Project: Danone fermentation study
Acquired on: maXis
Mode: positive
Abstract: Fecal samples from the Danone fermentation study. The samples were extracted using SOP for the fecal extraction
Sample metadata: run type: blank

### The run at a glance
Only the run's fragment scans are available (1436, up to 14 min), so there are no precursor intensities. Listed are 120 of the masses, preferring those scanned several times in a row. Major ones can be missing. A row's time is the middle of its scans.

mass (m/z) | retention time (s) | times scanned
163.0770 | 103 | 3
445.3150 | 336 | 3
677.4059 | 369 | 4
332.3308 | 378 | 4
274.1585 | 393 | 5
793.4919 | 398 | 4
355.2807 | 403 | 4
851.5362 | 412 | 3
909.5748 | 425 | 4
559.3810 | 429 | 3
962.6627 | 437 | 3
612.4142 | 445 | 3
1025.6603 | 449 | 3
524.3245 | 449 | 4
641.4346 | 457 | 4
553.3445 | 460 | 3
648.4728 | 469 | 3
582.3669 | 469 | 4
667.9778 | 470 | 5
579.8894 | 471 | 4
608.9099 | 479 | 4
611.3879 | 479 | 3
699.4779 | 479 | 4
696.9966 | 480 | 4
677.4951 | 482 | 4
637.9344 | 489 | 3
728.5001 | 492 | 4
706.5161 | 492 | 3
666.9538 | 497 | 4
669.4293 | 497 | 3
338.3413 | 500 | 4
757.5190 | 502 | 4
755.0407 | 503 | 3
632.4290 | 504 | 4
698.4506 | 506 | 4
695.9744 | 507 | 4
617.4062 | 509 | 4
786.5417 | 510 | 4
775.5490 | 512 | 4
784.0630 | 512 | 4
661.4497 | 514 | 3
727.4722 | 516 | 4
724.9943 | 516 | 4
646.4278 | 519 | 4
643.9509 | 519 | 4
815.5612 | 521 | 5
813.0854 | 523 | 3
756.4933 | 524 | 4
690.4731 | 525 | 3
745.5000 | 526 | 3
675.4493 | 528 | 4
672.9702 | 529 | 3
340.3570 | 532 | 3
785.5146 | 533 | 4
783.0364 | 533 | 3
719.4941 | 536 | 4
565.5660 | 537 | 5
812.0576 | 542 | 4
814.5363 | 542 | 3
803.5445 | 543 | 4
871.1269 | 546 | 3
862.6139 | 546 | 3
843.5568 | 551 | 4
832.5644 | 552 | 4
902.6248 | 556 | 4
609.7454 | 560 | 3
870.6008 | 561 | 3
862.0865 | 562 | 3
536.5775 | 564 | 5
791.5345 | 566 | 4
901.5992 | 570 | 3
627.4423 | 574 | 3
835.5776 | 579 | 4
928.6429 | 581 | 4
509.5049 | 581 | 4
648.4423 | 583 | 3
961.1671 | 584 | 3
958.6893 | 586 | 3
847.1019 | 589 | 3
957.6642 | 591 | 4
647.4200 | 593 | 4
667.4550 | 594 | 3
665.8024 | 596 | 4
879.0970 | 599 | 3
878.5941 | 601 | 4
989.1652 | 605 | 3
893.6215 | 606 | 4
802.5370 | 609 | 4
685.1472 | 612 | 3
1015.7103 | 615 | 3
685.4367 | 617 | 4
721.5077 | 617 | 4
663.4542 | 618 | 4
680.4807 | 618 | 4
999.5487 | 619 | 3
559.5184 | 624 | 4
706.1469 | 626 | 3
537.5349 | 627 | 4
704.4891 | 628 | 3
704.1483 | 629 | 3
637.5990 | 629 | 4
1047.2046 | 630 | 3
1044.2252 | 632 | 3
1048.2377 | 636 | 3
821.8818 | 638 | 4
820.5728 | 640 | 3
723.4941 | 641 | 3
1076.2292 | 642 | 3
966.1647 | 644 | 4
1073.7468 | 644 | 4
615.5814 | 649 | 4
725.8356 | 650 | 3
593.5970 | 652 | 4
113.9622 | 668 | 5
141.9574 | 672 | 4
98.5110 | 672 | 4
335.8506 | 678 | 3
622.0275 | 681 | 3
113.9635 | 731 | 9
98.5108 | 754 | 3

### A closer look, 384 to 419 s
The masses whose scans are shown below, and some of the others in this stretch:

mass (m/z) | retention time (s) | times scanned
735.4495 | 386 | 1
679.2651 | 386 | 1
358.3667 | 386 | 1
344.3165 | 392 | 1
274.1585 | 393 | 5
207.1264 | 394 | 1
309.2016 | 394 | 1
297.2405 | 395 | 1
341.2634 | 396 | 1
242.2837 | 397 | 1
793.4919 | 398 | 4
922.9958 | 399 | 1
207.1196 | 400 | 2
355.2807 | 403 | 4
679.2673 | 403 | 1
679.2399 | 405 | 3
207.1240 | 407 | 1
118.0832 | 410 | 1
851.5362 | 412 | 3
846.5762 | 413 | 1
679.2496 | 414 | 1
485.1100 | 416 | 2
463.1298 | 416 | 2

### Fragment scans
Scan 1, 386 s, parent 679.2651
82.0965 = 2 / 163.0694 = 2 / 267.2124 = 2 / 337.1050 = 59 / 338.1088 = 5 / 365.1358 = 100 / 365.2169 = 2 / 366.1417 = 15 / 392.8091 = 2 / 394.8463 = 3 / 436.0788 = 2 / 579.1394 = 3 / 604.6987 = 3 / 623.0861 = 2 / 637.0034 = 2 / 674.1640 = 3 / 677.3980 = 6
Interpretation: Tentative formulas, best first: C39H39N2O9+, score 0.10.

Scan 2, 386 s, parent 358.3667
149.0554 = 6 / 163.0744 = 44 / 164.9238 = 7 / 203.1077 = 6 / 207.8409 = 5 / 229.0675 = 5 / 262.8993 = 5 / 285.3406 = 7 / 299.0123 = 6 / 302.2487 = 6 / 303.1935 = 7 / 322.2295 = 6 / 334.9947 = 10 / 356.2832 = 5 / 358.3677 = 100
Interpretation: Composition C22H48NO2+; not identified further. This scan alone may not settle the call.

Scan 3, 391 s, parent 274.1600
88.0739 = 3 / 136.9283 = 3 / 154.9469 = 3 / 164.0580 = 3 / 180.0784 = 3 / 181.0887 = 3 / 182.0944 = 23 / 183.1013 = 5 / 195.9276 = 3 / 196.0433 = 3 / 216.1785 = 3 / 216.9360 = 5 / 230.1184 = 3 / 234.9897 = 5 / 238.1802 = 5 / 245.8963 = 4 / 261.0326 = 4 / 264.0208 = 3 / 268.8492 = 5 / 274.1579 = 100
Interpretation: Tentative composition C20H20N+. This scan alone may not settle the call.

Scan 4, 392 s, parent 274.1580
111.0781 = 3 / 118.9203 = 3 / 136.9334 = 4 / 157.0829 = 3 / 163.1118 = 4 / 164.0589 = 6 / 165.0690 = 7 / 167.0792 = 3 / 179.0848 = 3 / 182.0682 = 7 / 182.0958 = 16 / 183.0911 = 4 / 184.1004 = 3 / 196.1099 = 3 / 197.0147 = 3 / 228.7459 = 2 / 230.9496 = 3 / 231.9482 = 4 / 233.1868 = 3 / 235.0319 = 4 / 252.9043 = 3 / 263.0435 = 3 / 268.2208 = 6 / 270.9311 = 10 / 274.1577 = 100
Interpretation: Tentative composition C20H20N+. This scan alone may not settle the call.

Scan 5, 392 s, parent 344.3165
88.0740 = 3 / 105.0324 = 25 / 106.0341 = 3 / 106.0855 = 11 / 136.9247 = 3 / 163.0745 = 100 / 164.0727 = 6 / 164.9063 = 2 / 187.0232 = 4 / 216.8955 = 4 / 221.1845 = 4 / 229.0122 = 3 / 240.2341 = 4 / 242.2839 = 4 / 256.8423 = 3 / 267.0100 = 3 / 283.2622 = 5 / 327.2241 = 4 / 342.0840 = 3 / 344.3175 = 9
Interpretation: Tentative composition C20H42NO3+.

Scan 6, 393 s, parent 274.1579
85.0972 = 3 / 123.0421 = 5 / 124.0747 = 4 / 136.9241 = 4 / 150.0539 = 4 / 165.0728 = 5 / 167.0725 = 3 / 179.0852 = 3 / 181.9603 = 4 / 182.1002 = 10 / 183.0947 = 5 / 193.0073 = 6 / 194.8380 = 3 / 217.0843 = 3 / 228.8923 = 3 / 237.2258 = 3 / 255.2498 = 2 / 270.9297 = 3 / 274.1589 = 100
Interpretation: Tentative composition C20H20N+. This scan alone may not settle the call.

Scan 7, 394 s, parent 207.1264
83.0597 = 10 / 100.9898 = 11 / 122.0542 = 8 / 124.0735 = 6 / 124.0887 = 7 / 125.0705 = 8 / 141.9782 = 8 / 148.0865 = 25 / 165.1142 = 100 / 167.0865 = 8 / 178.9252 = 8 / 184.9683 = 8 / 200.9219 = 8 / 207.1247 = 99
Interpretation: Ion C10H15N4O+, likely [M+H]+ of C10H14N4O; structure open.

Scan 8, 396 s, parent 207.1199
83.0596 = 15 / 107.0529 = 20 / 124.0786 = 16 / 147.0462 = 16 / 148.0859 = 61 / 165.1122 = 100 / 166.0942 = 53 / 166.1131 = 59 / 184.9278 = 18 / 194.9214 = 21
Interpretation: Small ions: 83.0596 C4H7N2+.

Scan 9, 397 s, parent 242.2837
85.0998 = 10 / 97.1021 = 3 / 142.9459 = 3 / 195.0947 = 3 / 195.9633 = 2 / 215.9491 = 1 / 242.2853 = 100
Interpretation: Composition C16H36N+; not identified further.

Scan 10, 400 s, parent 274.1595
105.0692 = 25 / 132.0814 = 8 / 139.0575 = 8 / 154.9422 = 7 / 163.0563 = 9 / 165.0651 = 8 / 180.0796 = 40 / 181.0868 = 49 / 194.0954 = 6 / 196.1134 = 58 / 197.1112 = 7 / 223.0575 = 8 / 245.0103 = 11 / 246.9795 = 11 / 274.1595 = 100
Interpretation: Neutral losses: C6H6 to 196.1134.

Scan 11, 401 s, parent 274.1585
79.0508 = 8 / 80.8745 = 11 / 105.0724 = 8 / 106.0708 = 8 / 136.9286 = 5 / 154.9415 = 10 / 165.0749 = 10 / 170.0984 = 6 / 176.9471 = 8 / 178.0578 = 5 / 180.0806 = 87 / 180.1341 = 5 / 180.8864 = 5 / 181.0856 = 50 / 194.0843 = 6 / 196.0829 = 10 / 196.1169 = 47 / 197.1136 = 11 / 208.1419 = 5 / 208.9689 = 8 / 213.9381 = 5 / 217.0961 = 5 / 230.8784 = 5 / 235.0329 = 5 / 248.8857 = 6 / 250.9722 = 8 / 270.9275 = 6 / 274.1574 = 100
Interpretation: Tentative composition C20H20N+. This scan alone may not settle the call.

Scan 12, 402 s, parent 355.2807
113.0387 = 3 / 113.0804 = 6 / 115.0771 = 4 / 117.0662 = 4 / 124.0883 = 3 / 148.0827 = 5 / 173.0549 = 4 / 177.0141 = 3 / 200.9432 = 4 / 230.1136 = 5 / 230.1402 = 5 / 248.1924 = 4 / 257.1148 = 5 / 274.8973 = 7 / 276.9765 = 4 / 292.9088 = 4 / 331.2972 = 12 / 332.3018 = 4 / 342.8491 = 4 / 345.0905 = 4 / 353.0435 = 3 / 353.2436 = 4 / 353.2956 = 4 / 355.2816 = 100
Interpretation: Composition C19H40NaO4+; not identified further. Another ion of the same compound would help confirm this.

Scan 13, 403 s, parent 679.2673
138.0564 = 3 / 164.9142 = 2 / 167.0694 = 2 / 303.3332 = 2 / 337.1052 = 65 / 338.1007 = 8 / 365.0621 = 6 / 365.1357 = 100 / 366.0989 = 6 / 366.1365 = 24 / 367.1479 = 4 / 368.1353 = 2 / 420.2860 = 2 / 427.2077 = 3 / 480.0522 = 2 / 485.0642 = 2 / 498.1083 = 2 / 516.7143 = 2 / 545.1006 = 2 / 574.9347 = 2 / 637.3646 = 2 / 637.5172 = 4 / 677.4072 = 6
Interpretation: Tentative formulas, best first: C27H43N4O16+, score 0.22.

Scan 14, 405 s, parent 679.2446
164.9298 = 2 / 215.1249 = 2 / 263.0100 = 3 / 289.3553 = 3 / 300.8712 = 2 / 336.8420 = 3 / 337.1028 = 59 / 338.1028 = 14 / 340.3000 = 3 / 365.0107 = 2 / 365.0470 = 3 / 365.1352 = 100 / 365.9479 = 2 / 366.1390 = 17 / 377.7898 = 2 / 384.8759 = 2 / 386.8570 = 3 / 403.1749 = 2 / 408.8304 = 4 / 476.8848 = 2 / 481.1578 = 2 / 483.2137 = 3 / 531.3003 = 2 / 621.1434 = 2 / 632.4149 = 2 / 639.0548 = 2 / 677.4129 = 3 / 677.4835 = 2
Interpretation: No confident match or formula.

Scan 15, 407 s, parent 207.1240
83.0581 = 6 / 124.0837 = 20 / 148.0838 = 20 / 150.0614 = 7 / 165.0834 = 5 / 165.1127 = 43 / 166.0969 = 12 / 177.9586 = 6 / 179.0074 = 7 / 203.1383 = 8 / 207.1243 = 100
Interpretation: Composition C10H15N4O+; not identified further. This scan alone may not settle the call.

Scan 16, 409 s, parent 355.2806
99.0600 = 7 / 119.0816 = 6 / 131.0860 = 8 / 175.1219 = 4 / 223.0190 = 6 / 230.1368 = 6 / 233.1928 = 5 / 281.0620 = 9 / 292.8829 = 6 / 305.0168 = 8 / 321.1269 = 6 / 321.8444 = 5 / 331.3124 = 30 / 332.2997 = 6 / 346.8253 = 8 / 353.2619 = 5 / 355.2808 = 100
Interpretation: Tentative composition C19H40NaO4+. Another ion of the same compound would help confirm this.

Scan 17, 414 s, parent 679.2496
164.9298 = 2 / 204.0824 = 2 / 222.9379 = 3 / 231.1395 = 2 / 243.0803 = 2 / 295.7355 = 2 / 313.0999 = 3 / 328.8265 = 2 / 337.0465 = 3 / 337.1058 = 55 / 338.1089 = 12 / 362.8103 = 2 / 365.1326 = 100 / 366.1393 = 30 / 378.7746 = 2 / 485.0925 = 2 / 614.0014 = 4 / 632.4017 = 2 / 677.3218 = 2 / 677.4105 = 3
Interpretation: Tentative formulas, best first: C35H39N2O12+, score 0.11.

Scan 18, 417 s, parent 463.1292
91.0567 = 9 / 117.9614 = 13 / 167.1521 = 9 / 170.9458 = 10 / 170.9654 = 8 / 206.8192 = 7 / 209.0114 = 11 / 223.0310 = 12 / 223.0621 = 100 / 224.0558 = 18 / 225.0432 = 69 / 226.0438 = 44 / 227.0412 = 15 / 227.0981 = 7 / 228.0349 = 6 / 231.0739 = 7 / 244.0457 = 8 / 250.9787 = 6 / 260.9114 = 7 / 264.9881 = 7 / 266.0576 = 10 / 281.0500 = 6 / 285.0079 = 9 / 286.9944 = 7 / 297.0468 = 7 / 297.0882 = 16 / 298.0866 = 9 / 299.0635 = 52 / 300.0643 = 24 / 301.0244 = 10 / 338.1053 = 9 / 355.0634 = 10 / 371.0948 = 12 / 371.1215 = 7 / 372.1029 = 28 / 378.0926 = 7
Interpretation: Reads as siloxane background ion. Confidence 0.84.

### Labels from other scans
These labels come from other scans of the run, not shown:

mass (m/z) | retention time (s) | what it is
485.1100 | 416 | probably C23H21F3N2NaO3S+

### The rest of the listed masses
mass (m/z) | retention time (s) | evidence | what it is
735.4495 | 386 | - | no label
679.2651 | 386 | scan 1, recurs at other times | no label (perhaps background, or a peak's tail)
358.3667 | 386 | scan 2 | probably C22H48NO2+
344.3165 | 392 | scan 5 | tentatively C20H42NO3+
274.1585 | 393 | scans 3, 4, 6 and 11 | tentatively C20H20N+
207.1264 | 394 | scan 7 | probably C10H14N4O [M+H]+
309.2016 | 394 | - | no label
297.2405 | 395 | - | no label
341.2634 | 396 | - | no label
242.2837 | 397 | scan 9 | probably C16H36N+
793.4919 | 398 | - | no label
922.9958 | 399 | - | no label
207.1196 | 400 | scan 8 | no label
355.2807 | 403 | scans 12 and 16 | probably C19H40NaO4+
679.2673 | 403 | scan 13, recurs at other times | no label (perhaps background, or a peak's tail)
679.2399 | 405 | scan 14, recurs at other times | no label (perhaps background, or a peak's tail)
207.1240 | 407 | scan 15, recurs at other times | probably C10H15N4O+ (perhaps background, or a peak's tail)
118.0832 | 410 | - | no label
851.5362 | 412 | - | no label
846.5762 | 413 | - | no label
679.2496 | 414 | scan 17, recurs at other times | no label (perhaps background, or a peak's tail)
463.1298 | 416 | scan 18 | probably a siloxane background ion